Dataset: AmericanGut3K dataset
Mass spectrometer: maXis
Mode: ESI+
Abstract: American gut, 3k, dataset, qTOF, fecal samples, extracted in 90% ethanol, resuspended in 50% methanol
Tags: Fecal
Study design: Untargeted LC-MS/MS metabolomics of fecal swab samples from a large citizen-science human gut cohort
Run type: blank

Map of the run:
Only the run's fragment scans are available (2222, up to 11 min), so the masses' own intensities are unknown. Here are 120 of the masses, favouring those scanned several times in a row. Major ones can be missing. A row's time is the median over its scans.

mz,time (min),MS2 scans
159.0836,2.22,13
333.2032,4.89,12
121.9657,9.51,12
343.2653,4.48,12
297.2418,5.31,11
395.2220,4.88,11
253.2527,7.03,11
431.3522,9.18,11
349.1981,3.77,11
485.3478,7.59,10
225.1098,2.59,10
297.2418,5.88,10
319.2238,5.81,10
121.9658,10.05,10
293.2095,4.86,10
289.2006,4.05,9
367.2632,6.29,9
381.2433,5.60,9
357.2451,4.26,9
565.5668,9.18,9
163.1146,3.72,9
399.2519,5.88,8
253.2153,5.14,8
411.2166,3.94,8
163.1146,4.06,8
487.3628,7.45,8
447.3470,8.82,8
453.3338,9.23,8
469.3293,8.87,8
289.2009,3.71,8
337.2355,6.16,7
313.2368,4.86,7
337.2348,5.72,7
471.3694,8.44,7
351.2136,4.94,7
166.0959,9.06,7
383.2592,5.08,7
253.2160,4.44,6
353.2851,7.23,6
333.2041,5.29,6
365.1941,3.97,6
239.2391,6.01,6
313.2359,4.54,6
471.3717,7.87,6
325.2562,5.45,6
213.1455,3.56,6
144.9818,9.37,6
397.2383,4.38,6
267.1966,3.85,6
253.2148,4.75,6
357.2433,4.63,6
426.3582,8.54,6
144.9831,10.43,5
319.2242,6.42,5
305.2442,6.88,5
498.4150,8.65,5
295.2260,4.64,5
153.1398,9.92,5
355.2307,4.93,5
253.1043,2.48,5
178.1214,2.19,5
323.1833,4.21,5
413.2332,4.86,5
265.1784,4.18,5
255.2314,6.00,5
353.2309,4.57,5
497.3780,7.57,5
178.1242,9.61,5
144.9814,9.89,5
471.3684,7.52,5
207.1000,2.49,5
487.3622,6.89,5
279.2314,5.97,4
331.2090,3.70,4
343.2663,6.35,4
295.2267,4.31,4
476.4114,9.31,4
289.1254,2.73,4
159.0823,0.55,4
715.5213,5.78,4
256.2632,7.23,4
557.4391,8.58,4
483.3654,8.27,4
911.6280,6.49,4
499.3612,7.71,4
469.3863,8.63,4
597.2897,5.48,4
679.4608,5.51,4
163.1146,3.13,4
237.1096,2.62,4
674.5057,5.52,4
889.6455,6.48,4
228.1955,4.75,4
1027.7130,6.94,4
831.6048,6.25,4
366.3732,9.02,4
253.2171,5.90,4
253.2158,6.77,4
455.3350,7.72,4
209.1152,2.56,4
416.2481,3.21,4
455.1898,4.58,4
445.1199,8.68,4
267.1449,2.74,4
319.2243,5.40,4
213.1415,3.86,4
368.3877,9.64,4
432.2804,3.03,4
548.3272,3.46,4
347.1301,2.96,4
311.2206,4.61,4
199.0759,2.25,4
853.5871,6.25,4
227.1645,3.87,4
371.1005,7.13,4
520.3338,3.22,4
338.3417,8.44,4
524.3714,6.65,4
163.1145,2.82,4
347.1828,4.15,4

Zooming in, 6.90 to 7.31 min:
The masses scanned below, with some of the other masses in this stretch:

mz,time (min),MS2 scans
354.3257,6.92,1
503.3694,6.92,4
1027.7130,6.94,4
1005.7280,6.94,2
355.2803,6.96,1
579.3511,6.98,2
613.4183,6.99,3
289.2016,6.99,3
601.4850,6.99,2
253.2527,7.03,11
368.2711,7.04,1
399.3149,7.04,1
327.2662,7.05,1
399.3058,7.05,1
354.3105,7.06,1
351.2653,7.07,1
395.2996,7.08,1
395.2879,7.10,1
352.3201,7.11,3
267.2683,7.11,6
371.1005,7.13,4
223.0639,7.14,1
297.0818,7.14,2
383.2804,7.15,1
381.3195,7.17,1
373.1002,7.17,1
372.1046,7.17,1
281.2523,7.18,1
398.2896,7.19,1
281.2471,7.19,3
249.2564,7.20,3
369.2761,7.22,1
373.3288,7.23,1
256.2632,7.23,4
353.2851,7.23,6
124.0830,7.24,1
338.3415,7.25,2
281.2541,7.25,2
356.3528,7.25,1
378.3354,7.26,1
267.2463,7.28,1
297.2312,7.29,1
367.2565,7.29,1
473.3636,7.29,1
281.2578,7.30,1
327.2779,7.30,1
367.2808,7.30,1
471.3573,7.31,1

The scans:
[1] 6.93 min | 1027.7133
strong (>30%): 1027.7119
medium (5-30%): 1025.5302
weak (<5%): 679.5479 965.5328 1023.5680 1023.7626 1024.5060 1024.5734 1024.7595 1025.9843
Tentative composition C51H104NaO18+. This ion alone may not settle the call.

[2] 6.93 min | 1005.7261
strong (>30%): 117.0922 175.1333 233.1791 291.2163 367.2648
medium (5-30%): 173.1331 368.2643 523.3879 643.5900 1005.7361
Tentative composition C51H105O18+. A better scan would help confirm this.

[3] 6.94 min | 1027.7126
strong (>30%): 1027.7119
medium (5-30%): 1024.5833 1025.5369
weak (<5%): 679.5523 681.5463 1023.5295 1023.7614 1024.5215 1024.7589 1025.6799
Tentative composition C51H104NaO18+. This ion alone may not settle the call.

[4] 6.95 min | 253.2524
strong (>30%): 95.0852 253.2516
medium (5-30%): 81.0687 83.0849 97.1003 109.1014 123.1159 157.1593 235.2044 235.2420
Ion formula C17H33O+; adduct and structure open. Estimated probability 1.00.
Peak assignments:
  81.0687 = C6H9+
  83.0849 = C6H11+
  95.0852 = C7H11+
  97.1003 = C7H13+
  109.1014 = C8H13+
  123.1159 = C9H15+
  157.1593 = C10H21O+ loss of C7H12
  235.2420 = C17H31+ loss of H2O
  253.2516 = precursor

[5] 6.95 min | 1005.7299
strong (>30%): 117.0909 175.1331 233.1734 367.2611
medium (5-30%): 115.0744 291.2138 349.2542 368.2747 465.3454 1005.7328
Tentative composition C51H105O18+. A better scan would help confirm this.

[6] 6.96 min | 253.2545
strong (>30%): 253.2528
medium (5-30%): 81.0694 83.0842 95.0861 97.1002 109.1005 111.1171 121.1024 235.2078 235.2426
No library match. No formula scored well. Mass differences fit H2O to 235.2426. Low-mass fragments fit 111.1171 C8H15+, 95.0861 C7H11+.

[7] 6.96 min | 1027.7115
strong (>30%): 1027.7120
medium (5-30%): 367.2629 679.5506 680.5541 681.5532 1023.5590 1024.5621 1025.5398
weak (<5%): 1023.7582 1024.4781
Tentative composition C51H104NaO18+. This ion alone may not settle the call.

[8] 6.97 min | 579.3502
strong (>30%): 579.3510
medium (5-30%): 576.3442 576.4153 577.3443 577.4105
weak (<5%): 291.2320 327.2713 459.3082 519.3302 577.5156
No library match. No formula scored well. Mass differences fit C2H4O2 to 519.3302.

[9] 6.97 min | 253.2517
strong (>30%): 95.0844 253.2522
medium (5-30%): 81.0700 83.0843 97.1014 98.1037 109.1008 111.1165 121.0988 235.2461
Tentative composition C17H33O+.

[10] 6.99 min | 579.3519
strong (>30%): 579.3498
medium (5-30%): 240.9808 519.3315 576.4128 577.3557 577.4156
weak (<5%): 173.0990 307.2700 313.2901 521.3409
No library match. No formula scored well. Mass differences fit C2H4O2 to 519.3315.

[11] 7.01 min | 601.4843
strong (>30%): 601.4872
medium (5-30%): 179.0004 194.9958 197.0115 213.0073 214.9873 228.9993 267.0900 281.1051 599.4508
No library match. No formula scored well.

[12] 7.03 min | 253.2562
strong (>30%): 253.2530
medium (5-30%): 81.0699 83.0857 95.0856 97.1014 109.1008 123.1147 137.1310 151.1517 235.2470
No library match. No formula scored well.

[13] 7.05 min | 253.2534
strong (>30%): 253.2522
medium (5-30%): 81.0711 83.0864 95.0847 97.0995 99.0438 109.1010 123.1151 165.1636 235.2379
Tentative composition C17H33O+. A better scan would help confirm this.

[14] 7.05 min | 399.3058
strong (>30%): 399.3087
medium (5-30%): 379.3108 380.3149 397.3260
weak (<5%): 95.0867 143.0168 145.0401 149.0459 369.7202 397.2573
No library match. No formula scored well.

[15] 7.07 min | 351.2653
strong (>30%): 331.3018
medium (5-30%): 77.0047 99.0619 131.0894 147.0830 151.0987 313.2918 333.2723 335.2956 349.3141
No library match. No formula scored well.

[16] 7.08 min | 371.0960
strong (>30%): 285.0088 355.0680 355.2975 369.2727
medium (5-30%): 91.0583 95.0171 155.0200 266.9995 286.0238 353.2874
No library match. No formula scored well.

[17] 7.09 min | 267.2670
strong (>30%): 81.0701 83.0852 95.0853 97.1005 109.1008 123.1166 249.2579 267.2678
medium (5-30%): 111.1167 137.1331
Ion formula C18H35O+; adduct and structure open. Estimated probability 1.00.
Peak assignments:
  81.0701 = C6H9+
  83.0852 = C6H11+
  95.0853 = C7H11+
  97.1005 = C7H13+
  109.1008 = C8H13+
  111.1167 = C8H15+
  123.1166 = C9H15+
  137.1331 = C10H17+
  249.2579 = C18H33+ loss of H2O
  267.2678 = precursor

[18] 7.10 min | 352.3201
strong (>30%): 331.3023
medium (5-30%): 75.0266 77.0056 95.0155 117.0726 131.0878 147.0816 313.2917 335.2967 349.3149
Tentative composition C22H42NO2+. A better scan would help confirm this. Much of the strong signal is not assigned to this ion.

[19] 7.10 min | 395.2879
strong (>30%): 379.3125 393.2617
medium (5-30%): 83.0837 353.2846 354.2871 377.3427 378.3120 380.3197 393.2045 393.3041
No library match. No formula scored well.

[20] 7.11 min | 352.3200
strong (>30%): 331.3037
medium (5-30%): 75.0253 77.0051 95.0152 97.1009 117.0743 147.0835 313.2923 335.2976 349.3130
Tentative composition C22H42NO2+. A better scan would help confirm this. Much of the strong signal is not assigned to this ion.

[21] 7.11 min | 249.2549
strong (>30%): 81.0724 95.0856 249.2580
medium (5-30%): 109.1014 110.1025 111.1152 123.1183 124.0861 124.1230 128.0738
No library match. No formula scored well.

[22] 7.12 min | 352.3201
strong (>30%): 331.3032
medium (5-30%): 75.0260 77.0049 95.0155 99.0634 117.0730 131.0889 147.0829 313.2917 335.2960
Tentative composition C22H42NO2+. A better scan would help confirm this. Much of the strong signal is not assigned to this ion.

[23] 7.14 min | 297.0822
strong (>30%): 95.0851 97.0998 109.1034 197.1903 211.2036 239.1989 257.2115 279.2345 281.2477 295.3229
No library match. No formula scored well. Low-mass fragments fit 95.0851 C7H11+.

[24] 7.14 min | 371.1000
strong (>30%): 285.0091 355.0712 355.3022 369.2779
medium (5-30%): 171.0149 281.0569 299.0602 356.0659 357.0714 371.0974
Reads as siloxane background ion. A better scan would help confirm this. Estimated probability 0.87.

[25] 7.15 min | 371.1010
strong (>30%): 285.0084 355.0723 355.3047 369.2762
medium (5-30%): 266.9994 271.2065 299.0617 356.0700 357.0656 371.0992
Reads as siloxane background ion. A better scan would help confirm this. Estimated probability 0.90.

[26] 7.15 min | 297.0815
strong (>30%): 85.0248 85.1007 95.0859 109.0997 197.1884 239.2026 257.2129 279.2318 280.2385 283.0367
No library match. No formula scored well. Low-mass fragments fit 95.0859 C7H11+, 85.1007 C6H13+.

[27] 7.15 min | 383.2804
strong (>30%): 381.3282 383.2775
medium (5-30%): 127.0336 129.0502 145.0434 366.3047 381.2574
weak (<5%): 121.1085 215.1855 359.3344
Tentative composition C22H39O5+. A better scan would help confirm this.

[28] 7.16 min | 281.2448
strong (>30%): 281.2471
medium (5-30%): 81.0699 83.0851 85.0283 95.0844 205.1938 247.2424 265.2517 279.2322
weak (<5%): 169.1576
Tentative composition C18H33O2+. Estimated probability 0.77.
Peak assignments:
  81.0699 = C6H9+
  83.0851 = C6H11+
  85.0283 = C4H5O2+
  95.0844 = C7H11+
  169.1576 = C11H21O+
  205.1938 = C15H25+ loss of C3H8O2
  281.2471 = precursor

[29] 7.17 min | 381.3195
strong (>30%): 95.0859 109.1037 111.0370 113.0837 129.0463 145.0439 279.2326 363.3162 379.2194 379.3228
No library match. No formula scored well. Low-mass fragments fit 95.0859 C7H11+.

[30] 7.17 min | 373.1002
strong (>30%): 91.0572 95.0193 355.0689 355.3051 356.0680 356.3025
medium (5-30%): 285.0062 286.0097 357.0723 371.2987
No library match. No formula scored well.

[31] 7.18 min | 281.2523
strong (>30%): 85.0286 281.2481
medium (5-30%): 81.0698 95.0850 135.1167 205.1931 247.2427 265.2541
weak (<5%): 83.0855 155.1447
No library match. No formula scored well. Low-mass fragments fit 81.0698 C6H9+.

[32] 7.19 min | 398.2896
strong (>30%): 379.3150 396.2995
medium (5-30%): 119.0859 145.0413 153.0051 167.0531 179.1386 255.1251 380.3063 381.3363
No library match. No formula scored well. Low-mass fragments fit 119.0859 C9H11+.

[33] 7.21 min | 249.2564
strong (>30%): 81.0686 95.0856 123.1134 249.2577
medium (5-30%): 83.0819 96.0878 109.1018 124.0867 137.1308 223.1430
Tentative composition C18H33+. This ion alone may not settle the call.

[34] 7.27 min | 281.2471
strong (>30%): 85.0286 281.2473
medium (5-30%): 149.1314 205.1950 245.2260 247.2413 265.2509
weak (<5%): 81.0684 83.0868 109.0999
C18H33O2+; most likely C18H32O2 as [M+H]+. No structure assigned. Estimated probability 0.80.
Candidates for C18H32O2 [M+H]+, with the chance of each:
  CCCCCCCCCCCCC1CC(=O)C=C(C)O1 (in silico): 0.14
  5,5-dihexylcyclohexane-1,3-dione, CCCCCCC1(CCCCCC)CC(=O)CC(=O)C1: 0.04
  other: 0.82
Peak assignments:
  85.0286 = C4H5O2+
  149.1314 = C11H17+
  205.1950 = C15H25+ loss of C3H8O2
  245.2260 = C18H29+ loss of 2 H2O
  281.2473 = precursor

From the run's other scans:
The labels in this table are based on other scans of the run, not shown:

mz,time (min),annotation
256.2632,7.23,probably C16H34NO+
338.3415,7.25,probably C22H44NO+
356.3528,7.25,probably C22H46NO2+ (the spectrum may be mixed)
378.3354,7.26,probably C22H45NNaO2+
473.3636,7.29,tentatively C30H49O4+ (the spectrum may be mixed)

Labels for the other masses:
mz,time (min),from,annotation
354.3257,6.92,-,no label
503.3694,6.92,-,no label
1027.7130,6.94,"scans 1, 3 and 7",tentatively C51H104NaO18+
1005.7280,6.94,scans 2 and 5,tentatively C51H105O18+
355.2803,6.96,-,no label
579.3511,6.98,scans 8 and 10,no label
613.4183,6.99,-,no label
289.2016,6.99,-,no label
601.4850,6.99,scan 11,no label
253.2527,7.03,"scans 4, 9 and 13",C17H33O+
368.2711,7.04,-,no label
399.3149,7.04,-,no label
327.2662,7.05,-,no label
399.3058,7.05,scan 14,no label
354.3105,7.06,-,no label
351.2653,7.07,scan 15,no label
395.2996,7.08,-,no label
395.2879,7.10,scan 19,no label
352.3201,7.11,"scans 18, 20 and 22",tentatively C22H42NO2+ (the spectrum may be mixed)
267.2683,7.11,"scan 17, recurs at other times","C18H35O+ (perhaps background, or a peak's tail)"
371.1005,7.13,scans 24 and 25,probably a siloxane background ion
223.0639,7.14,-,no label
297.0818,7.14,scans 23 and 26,no label
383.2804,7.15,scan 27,tentatively C22H39O5+
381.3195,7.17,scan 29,no label
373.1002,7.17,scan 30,no label
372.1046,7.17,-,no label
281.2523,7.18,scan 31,no label
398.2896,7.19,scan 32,no label
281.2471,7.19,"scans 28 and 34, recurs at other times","probably C18H32O2 [M+H]+ (perhaps background, or a peak's tail)"
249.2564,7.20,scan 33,tentatively C18H33+
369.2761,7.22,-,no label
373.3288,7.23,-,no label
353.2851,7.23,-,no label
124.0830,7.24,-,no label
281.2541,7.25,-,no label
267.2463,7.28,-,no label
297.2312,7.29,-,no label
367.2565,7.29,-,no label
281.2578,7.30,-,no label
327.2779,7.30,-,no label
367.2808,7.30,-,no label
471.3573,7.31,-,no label